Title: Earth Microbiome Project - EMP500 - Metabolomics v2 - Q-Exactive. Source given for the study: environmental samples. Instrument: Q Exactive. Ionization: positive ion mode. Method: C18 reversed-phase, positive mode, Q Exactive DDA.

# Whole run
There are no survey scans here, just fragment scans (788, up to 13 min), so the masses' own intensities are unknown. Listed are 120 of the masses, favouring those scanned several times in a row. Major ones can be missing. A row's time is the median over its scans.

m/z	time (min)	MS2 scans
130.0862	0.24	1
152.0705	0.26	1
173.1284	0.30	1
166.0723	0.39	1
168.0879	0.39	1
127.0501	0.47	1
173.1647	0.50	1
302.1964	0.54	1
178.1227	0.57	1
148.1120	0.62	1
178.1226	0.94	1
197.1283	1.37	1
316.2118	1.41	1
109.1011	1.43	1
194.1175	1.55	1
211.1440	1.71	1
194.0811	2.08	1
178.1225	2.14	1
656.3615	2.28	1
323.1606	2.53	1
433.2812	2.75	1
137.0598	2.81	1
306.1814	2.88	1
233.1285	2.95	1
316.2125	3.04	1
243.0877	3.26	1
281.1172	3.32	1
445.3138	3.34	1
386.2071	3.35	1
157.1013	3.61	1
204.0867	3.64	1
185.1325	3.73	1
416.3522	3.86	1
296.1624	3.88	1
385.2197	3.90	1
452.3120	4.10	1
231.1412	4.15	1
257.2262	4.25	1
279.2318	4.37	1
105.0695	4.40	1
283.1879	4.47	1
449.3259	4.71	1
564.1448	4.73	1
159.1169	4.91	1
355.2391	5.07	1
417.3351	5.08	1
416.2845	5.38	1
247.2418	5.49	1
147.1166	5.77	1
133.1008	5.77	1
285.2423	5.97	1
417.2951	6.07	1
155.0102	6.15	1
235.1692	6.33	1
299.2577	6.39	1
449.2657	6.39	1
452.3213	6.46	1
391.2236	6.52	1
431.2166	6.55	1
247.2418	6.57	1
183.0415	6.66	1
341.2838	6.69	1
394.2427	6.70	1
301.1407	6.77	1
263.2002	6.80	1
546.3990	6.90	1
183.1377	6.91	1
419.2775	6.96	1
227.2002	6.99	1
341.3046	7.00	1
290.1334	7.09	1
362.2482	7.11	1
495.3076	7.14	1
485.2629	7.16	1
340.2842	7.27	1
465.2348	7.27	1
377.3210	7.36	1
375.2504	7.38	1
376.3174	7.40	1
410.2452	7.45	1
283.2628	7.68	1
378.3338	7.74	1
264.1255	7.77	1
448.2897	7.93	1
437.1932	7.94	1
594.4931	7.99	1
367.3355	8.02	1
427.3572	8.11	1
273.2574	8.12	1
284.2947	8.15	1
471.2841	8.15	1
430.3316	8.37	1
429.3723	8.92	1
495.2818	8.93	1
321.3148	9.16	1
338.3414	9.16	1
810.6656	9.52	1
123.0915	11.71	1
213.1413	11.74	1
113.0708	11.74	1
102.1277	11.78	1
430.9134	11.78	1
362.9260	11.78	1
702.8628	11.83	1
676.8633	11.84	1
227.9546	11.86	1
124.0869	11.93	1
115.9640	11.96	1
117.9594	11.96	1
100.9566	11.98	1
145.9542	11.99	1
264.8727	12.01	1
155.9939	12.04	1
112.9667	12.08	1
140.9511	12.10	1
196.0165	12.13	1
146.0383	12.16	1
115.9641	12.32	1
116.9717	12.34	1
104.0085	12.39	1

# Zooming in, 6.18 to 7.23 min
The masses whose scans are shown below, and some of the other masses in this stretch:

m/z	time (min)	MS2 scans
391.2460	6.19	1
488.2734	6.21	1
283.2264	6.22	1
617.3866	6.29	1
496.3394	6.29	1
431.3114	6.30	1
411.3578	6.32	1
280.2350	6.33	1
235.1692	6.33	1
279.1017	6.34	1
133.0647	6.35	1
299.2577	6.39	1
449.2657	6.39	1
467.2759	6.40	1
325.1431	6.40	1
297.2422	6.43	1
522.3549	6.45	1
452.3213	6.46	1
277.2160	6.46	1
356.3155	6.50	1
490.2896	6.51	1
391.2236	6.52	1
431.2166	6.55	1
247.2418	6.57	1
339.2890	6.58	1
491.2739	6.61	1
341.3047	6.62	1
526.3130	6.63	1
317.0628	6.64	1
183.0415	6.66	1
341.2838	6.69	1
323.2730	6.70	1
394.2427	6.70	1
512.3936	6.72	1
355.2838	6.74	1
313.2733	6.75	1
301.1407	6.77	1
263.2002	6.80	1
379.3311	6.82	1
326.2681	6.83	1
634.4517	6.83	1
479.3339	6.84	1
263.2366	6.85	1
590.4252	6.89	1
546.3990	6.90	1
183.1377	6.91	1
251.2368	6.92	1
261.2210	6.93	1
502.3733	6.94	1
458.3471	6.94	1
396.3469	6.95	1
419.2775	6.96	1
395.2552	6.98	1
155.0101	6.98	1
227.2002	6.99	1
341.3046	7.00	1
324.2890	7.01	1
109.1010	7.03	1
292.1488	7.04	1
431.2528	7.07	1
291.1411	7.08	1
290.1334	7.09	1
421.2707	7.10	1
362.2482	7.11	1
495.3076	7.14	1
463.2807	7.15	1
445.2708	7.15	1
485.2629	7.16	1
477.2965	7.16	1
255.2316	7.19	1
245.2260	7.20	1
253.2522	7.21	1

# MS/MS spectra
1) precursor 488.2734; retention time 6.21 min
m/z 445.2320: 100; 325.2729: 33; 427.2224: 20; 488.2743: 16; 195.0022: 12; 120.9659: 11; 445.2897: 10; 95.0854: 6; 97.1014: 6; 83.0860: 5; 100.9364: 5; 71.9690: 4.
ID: Likely formula C22H44NO7P ([M+Na]+, ion C22H44NNaO7P+). Confidence 0.97. Class: Glycerophospholipids.
Peaks:
- 488.2743 = precursor
- 445.2320 = C20H39NaO7P+ loss of C2H5N
- 427.2224 = C20H37NaO6P+ loss of C2H7NO
- 325.2729 = C20H37O3+
- 195.0022 = C3H9NaO6P+
- 97.1014 = C7H13+
- 95.0854 = C7H11+
- 83.0860 = C6H11+

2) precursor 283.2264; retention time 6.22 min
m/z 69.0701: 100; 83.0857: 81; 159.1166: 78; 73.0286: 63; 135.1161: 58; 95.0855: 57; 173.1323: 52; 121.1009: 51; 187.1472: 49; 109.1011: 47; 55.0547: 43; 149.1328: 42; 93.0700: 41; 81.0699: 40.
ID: The ion is C17H31O3+. Confidence 0.97.
Peaks:
- 187.1472 = C14H19+
- 149.1328 = C11H17+
- 135.1161 = C10H15+
- 121.1009 = C9H13+
- 109.1011 = C8H13+
- 95.0855 = C7H11+
- 93.0700 = C7H9+
- 83.0857 = C6H11+
- 81.0699 = C6H9+
- 73.0286 = C3H5O2+
- 69.0701 = C5H9+
- 55.0547 = C4H7+

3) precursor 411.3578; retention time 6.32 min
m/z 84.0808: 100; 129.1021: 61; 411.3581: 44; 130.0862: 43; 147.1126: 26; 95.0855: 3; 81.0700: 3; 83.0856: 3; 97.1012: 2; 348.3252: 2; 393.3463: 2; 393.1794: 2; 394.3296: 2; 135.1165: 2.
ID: Likely formula C24H46N2O3 ([M+H]+, ion C24H47N2O3+). Confidence 1.00. Class: Carboxylic acids and derivatives.
Peaks:
- 411.3581 = precursor
- 147.1126 = C6H15N2O2+
- 130.0862 = C6H12NO2+
- 129.1021 = C6H13N2O+
- 84.0808 = C5H10N+

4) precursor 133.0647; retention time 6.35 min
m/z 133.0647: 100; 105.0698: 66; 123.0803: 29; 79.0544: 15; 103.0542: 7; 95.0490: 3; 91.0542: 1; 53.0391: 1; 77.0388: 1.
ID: The ion is C9H9O+. Confidence 1.00. Class: Benzene and substituted derivatives.
Peaks:
- 133.0647 = precursor
- 105.0698 = C8H9+ loss of CO
- 103.0542 = C8H7+ loss of CH2O
- 95.0490 = C6H7O+ loss of C3H2
- 79.0544 = C6H7+ loss of C3H2O

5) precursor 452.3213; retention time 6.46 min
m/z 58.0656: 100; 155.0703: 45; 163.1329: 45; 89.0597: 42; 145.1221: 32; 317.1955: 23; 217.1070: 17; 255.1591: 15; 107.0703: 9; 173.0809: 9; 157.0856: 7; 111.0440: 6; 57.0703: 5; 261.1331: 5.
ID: The ion is C22H46NO8+. Confidence 0.94.
Peaks:
- 217.1070 = C10H17O5+
- 173.0809 = C8H13O4+
- 163.1329 = C8H19O3+
- 157.0856 = C8H13O3+
- 155.0703 = C8H11O3+
- 145.1221 = C8H17O2+
- 111.0440 = C6H7O2+
- 107.0703 = C4H11O3+
- 89.0597 = C4H9O2+
- 57.0703 = C4H9+

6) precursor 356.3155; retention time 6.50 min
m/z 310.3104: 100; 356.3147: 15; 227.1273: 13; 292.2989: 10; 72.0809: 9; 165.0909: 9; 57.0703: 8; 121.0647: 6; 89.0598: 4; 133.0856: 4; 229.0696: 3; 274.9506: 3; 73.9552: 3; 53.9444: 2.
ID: Likely formula C21H41NO3 ([M+H]+, ion C21H42NO3+). Confidence 0.95.
Peaks:
- 356.3147 = precursor
- 310.3104 = C20H40NO+ loss of CH2O2
- 292.2989 = C20H38N+ loss of CH2O2 + H2O
- 165.0909 = C10H13O2+
- 121.0647 = C8H9O+
- 72.0809 = C4H10N+
- 57.0703 = C4H9+

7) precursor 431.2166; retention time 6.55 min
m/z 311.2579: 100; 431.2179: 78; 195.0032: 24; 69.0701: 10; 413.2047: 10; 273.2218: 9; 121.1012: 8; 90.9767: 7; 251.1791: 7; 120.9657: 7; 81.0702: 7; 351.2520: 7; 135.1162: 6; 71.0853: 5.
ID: The ion is C19H37NaO7P+. Possibly formed in the source.

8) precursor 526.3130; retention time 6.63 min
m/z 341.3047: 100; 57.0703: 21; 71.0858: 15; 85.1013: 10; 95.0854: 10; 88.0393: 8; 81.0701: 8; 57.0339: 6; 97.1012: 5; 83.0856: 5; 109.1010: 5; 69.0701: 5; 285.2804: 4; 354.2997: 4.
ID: The ion is C24H49NO9P+. Confidence 1.00. Class: Glycerophospholipids.
Peaks:
- 354.2997 = C21H40NO3+
- 341.3047 = C21H41O3+
- 109.1010 = C8H13+
- 97.1012 = C7H13+
- 95.0854 = C7H11+
- 88.0393 = C3H6NO2+
- 85.1013 = C6H13+
- 83.0856 = C6H11+
- 81.0701 = C6H9+
- 71.0858 = C5H11+
- 69.0701 = C5H9+
- 57.0703 = C4H9+
- 57.0339 = C3H5O+

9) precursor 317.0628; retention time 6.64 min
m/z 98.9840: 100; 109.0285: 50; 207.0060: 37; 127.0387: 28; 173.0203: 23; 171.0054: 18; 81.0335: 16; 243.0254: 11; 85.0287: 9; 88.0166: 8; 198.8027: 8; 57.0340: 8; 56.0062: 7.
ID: The ion is C9H18O10P+. Confidence 1.00.
Peaks:
- 243.0254 = C6H12O8P+ loss of C3H6O2
- 207.0060 = C6H8O6P+
- 173.0203 = C3H10O6P+
- 171.0054 = C3H8O6P+
- 127.0387 = C6H7O3+
- 109.0285 = C6H5O2+
- 98.9840 = H4O4P+
- 85.0287 = C4H5O2+
- 81.0335 = C5H5O+
- 57.0340 = C3H5O+

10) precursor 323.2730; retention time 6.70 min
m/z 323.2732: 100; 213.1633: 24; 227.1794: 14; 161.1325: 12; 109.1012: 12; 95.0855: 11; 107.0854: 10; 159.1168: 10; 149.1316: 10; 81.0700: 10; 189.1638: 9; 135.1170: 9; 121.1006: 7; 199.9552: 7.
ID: Ion formula probably C24H35+. Confidence 0.81.
Peaks:
- 323.2732 = precursor
- 227.1794 = C17H23+ loss of C7H12
- 213.1633 = C16H21+
- 189.1638 = C14H21+
- 161.1325 = C12H17+
- 159.1168 = C12H15+
- 149.1316 = C11H17+
- 135.1170 = C10H15+
- 121.1006 = C9H13+
- 109.1012 = C8H13+
- 107.0854 = C8H11+
- 95.0855 = C7H11+
- 81.0700 = C6H9+

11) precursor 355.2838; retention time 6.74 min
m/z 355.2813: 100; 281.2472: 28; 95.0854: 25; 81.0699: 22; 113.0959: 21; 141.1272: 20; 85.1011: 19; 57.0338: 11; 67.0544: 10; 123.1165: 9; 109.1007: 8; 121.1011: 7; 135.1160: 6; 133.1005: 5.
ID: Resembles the [M+H-H2O]+ spectrum of MG 16:1 (m/z 311.2581); the precursor differs by +C2H4O. Ion formula C21H39O4+. The formula is firmer than the structure.
Peaks:
- 355.2813 = precursor
- 281.2472 = C18H33O2+ loss of C3H6O2
- 141.1272 = C9H17O+
- 135.1160 = C10H15+
- 123.1165 = C9H15+
- 121.1011 = C9H13+
- 113.0959 = C7H13O+
- 109.1007 = C8H13+
- 95.0854 = C7H11+
- 85.1011 = C6H13+
- 81.0699 = C6H9+
- 67.0544 = C5H7+
- 57.0338 = C3H5O+

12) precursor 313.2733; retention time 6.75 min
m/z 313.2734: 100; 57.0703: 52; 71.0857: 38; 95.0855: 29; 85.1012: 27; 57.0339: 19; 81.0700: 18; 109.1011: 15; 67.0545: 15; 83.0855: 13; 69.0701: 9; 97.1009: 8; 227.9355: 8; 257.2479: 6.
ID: The ion is C19H37O3+. Confidence 1.00. Class: Glycerolipids.
Peaks:
- 313.2734 = precursor
- 257.2479 = C16H33O2+ loss of C3H4O
- 109.1011 = C8H13+
- 97.1009 = C7H13+
- 95.0855 = C7H11+
- 85.1012 = C6H13+
- 83.0855 = C6H11+
- 81.0700 = C6H9+
- 71.0857 = C5H11+
- 69.0701 = C5H9+
- 67.0545 = C5H7+
- 57.0703 = C4H9+
- 57.0339 = C3H5O+

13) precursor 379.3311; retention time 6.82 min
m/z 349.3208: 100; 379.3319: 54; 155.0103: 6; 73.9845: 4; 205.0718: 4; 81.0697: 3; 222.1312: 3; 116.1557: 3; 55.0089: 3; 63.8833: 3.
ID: Ion formula probably C23H43N2O2+. Confidence 0.72.
Possible structures for C23H42N2O2 [M+H]+ (probability):
- C1CC2CNCCOCOCC3CCC(C4CCCNC4)CC3CC(C1)C2, p=0.11
- other, p=0.89
Peaks:
- 379.3319 = precursor
- 349.3208 = C22H41N2O+ loss of CH2O

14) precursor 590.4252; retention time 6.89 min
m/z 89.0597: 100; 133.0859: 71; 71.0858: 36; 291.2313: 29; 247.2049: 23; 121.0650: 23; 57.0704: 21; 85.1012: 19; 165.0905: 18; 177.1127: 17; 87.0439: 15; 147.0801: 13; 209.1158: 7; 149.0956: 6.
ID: Likely formula C31H56O9 ([M+NH4]+, ion C31H60NO9+). Confidence 0.98. Class: Phenol ethers.
Possible structures for C31H56O9 [M+NH4]+ (probability):
- CCCCCCCCCc1ccc(OCCOCCOCCOCCOCCOCCOCCOCCO)cc1, p=0.42
- CCCCCCC(C)(C)c1ccc(OCCOCCOCCOCCOCCOCCOCCOCCO)cc1, p=0.07
- CCC(C)CCC(CC)c1ccc(OCCOCCOCCOCCOCCOCCOCCOCCO)cc1, p=0.03
- other, p=0.48
Peaks:
- 291.2313 = C19H31O2+
- 247.2049 = C17H27O+
- 165.0905 = C10H13O2+
- 149.0956 = C10H13O+
- 147.0801 = C10H11O+
- 121.0650 = C8H9O+
- 87.0439 = C4H7O2+
- 85.1012 = C6H13+
- 71.0858 = C5H11+
- 57.0704 = C4H9+

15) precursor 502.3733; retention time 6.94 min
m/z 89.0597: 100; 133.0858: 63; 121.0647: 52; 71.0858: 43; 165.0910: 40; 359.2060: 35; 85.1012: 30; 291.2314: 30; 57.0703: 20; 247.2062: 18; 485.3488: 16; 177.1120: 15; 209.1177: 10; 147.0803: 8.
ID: The ion is C27H52NO7+. Confidence 1.00. Class: Benzene and substituted derivatives.
Peaks:
- 359.2060 = C18H31O7+
- 247.2062 = C17H27O+
- 209.1177 = C12H17O3+
- 165.0910 = C10H13O2+
- 147.0803 = C10H11O+
- 121.0647 = C8H9O+
- 85.1012 = C6H13+
- 71.0858 = C5H11+
- 57.0703 = C4H9+

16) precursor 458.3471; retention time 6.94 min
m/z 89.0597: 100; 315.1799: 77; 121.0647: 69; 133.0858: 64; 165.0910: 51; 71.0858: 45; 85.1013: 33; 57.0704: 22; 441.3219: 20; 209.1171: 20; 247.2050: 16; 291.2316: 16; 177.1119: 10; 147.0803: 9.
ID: The ion is C25H48NO6+. Confidence 1.00. Class: Benzene and substituted derivatives.
Peaks:
- 441.3219 = C25H45O6+ loss of NH3
- 315.1799 = C16H27O6+
- 247.2050 = C17H27O+
- 209.1171 = C12H17O3+
- 165.0910 = C10H13O2+
- 147.0803 = C10H11O+
- 121.0647 = C8H9O+
- 85.1013 = C6H13+
- 71.0858 = C5H11+
- 57.0704 = C4H9+

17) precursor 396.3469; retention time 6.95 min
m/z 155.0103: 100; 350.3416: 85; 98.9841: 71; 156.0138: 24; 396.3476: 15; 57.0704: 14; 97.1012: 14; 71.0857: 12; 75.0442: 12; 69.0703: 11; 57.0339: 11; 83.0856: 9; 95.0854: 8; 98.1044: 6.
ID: Ion formula probably C24H46NO3+. Much of the strong signal is not assigned to this ion.

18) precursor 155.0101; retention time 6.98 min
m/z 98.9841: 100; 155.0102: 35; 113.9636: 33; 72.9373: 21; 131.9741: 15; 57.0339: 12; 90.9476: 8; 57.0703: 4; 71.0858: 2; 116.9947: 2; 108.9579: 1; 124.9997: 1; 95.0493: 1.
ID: The ion is C3H8O5P+. Confidence 0.93.
Peaks:
- 155.0102 = precursor
- 98.9841 = H4O4P+ loss of C3H4O
- 57.0339 = C3H5O+ loss of H3PO4

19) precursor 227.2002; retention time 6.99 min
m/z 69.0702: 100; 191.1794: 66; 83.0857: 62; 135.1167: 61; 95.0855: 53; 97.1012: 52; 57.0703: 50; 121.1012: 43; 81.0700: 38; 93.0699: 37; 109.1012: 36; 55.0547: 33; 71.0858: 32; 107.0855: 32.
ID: The ion is C14H27O2+. Confidence 1.00.
Peaks:
- 191.1794 = C14H23+ loss of 2 H2O
- 121.1012 = C9H13+
- 109.1012 = C8H13+
- 107.0855 = C8H11+
- 97.1012 = C7H13+
- 95.0855 = C7H11+
- 93.0699 = C7H9+
- 83.0857 = C6H11+
- 81.0700 = C6H9+
- 71.0858 = C5H11+
- 69.0702 = C5H9+
- 57.0703 = C4H9+
- 55.0547 = C4H7+

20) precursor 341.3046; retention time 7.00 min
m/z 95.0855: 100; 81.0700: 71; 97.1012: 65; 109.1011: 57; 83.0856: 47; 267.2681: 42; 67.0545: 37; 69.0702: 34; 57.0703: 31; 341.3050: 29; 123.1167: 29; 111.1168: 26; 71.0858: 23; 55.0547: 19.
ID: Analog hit: MG 16:1 | [M+H-H2O]+ | delta +30.0470 | +C2H6. Ion formula C21H41O3+. The link is tentative.
Peaks:
- 341.3050 = precursor
- 267.2681 = C18H35O+ loss of C3H6O2
- 123.1167 = C9H15+
- 111.1168 = C8H15+
- 109.1011 = C8H13+
- 97.1012 = C7H13+
- 95.0855 = C7H11+
- 83.0856 = C6H11+
- 81.0700 = C6H9+
- 71.0858 = C5H11+
- 69.0702 = C5H9+
- 67.0545 = C5H7+
- 57.0703 = C4H9+
- 55.0547 = C4H7+

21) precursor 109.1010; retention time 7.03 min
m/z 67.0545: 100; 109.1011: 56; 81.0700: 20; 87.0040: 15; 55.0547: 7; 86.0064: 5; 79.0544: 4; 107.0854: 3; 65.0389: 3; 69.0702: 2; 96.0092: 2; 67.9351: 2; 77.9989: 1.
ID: The ion is C8H13+. Confidence 1.00.
Peaks:
- 109.1011 = precursor
- 81.0700 = C6H9+ loss of C2H4
- 67.0545 = C5H7+ loss of C3H6
- 55.0547 = C4H7+ loss of C4H6

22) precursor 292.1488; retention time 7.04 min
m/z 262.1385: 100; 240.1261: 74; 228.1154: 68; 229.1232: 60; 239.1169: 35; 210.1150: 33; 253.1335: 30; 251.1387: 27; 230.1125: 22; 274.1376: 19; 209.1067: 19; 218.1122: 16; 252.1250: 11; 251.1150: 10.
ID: Neutral losses: H2O to 274.1376, CH2O to 262.1385. Formula: undetermined. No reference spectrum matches.

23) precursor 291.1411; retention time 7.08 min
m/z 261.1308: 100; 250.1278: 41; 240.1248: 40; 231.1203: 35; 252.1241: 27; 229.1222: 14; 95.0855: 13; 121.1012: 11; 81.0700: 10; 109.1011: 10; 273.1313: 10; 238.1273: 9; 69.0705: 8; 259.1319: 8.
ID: Neutral losses: CH2O to 261.1308, C2H4O2 to 231.1203. Fragments with one fitting formula: 121.1012 C9H13+, 109.1011 C8H13+, 95.0855 C7H11+, 81.0700 C6H9+. Formula: undetermined. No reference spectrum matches.

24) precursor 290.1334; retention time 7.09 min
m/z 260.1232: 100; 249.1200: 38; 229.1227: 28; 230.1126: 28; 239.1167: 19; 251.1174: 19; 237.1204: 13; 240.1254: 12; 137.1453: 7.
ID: Neutral losses: CH2O to 260.1232, C2H4O2 to 230.1126. Formula: undetermined. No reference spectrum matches.

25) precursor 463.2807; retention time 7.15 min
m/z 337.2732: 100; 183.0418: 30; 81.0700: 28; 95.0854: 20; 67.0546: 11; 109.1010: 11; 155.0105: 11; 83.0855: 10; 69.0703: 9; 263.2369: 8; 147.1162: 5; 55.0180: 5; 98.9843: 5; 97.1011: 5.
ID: Likely formula C23H43O7P ([M+H]+, ion C23H44O7P+). Confidence 0.96. Class: Glycerophospholipids.
Possible structures for C23H43O7P [M+H]+ (probability):
- CCCCCC=CCC=CCCCCCCCC(=O)OCC(O)COP(=O)(O)OCC, p=0.50
- CCCCCC=CCC=CCCCCCCCC(=O)OC(CO)COP(=O)(O)OCC (in silico), p=0.03
- other, p=0.47
Peaks:
- 337.2732 = C21H37O3+
- 263.2369 = C18H31O+
- 183.0418 = C5H12O5P+
- 155.0105 = C3H8O5P+
- 147.1162 = C11H15+
- 109.1010 = C8H13+
- 98.9843 = H4O4P+
- 97.1011 = C7H13+
- 95.0854 = C7H11+
- 83.0855 = C6H11+
- 81.0700 = C6H9+
- 69.0703 = C5H9+
- 67.0546 = C5H7+
- 55.0180 = C3H3O+

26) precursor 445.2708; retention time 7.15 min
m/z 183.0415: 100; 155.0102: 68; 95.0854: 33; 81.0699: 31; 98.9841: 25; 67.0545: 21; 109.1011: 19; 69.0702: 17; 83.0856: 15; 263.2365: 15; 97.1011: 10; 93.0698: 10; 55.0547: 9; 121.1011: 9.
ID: Elutes with scan 25, and together they fit one molecule, C23H43O7P, as [M+H]+ there and [M+H-H2O]+ here. Going by this scan only: Ion formula probably C28H38NaO3+. Another ion of the same compound would help confirm this. Confidence 0.60.
Peaks:
- 263.2365 = C18H31O+
- 183.0415 = C10H8NaO2+
- 121.1011 = C9H13+
- 109.1011 = C8H13+
- 97.1011 = C7H13+
- 95.0854 = C7H11+
- 93.0698 = C7H9+
- 83.0856 = C6H11+
- 81.0699 = C6H9+
- 69.0702 = C5H9+
- 67.0545 = C5H7+
- 55.0547 = C4H7+

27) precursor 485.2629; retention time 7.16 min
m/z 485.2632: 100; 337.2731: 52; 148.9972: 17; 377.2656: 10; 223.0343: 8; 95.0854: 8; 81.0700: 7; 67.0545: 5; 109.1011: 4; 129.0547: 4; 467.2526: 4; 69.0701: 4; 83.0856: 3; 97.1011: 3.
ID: Comes out with scan 25, and the two masses fit one molecule, C23H43O7P, as [M+H]+ there and [M+Na]+ here. Tentatively CCCCCC=CCC=CCCCCCCCC(=O)OCC(O)COP(=O)(O)OCC or a related isomer (C23H43O7P, [M+Na]+). Confidence 0.51. Class: Glycerophospholipids.
Possible structures for C23H43O7P [M+Na]+ (probability):
- CCCCCC=CCC=CCCCCCCCC(=O)OCC(O)COP(=O)(O)OCC, p=0.36
- CCCCCC=CCC=CCCCCCCCC(=O)OCC(O)COP(=O)(OC)OC (in silico), p=0.09
- other, p=0.55
Peaks:
- 485.2632 = precursor
- 467.2526 = C23H41NaO6P+ loss of H2O
- 377.2656 = C21H38NaO4+
- 337.2731 = C21H37O3+
- 223.0343 = C5H13NaO6P+
- 148.9972 = C2H7NaO4P+
- 129.0547 = C6H9O3+
- 109.1011 = C8H13+
- 97.1011 = C7H13+
- 95.0854 = C7H11+
- 83.0856 = C6H11+
- 81.0700 = C6H9+
- 69.0701 = C5H9+
- 67.0545 = C5H7+

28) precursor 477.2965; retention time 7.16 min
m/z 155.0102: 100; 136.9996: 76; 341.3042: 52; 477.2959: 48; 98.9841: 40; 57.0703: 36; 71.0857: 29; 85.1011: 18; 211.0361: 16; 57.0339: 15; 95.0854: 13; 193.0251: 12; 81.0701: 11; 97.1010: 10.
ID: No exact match. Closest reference: LPA 18:0 ([M+Na]+ 461.2639), shifted by +16.0313 (+CH4). So [M+Na]+ of C22H47O7P. The link is tentative.
Peaks:
- 477.2959 = precursor
- 341.3042 = C21H41O3+
- 97.1010 = C7H13+
- 95.0854 = C7H11+
- 85.1011 = C6H13+
- 81.0701 = C6H9+
- 71.0857 = C5H11+
- 57.0703 = C4H9+
- 57.0339 = C3H5O+

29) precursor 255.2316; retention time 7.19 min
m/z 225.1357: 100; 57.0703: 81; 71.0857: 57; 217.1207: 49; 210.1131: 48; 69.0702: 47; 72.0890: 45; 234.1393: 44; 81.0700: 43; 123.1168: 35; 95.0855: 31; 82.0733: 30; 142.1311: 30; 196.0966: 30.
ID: Likely formula C16H30O2 ([M+H]+, ion C16H31O2+).

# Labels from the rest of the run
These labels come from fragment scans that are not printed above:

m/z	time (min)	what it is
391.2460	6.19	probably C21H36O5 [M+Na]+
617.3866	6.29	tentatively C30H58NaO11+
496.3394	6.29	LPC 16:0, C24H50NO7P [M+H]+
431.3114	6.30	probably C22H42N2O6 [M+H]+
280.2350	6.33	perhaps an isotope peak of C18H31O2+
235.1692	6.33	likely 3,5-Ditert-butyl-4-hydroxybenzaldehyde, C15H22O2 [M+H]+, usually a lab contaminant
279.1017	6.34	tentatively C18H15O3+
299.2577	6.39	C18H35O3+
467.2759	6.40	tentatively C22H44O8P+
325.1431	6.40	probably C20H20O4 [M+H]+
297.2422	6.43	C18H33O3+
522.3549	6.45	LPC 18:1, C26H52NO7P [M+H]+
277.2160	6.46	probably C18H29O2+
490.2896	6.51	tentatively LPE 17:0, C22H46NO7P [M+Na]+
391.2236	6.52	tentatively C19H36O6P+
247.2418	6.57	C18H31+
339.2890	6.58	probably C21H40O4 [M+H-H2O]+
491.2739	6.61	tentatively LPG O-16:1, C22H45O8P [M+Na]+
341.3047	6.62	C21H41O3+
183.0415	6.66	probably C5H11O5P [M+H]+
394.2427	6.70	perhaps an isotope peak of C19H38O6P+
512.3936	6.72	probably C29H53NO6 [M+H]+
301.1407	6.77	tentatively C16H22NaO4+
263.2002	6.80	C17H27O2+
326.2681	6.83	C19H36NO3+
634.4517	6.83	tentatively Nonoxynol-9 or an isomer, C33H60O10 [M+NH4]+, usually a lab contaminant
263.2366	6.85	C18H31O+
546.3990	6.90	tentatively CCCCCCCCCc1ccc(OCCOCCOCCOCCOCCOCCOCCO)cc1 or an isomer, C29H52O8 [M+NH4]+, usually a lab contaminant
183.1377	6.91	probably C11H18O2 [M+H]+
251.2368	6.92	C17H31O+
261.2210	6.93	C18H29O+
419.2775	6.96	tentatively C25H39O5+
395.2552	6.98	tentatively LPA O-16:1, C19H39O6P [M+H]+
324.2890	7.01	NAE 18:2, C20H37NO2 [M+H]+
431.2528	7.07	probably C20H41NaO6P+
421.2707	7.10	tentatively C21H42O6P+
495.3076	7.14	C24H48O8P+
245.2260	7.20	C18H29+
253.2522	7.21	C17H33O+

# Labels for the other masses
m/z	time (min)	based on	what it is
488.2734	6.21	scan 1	probably C22H44NO7P [M+Na]+
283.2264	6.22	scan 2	C17H31O3+
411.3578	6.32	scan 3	probably C24H46N2O3 [M+H]+
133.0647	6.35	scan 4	C9H9O+
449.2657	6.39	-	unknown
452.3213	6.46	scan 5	C22H46NO8+
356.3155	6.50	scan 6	probably C21H41NO3 [M+H]+
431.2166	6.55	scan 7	probably C19H37NaO7P+
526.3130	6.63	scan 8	C24H49NO9P+
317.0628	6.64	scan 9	C9H18O10P+
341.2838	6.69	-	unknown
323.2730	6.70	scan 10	tentatively C24H35+
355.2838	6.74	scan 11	C21H39O4+
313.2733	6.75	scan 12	C19H37O3+
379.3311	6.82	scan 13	tentatively C23H43N2O2+
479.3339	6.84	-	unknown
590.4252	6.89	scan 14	probably C31H56O9 [M+NH4]+, in a PEG-type series, so probably a contaminant
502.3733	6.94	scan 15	C27H52NO7+, in a PEG-type series, so probably a contaminant
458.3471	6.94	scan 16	C25H48NO6+, in a PEG-type series, so probably a contaminant
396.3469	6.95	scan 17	tentatively C24H46NO3+ (the spectrum may be mixed)
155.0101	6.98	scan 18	C3H8O5P+
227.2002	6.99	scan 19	C14H27O2+
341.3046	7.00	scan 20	C21H41O3+
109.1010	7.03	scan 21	C8H13+
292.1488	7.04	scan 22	unknown
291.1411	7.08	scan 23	unknown
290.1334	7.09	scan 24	unknown
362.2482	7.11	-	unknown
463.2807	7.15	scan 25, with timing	probably [M+H]+ of the molecule that gives 485.2629 (tentatively CCCCCC=CCC=CCCCCCCCC(=O)OCC(O)COP(=O)(O)OCC or an isomer)
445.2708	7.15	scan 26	tentatively C28H38NaO3+
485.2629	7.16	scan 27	tentatively CCCCCC=CCC=CCCCCCCCC(=O)OCC(O)COP(=O)(O)OCC or an isomer, C23H43O7P [M+Na]+
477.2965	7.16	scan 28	probably C22H47O7P [M+Na]+
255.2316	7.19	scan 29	probably C16H30O2 [M+H]+

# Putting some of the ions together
- At 7.16 min, 2 masses probably come from one molecule, tentatively CCCCCC=CCC=CCCCCCCCC(=O)OCC(O)COP(=O)(O)OCC or an isomer (C23H43O7P): 485.2629 [M+Na]+ and 463.2807 [M+H]+.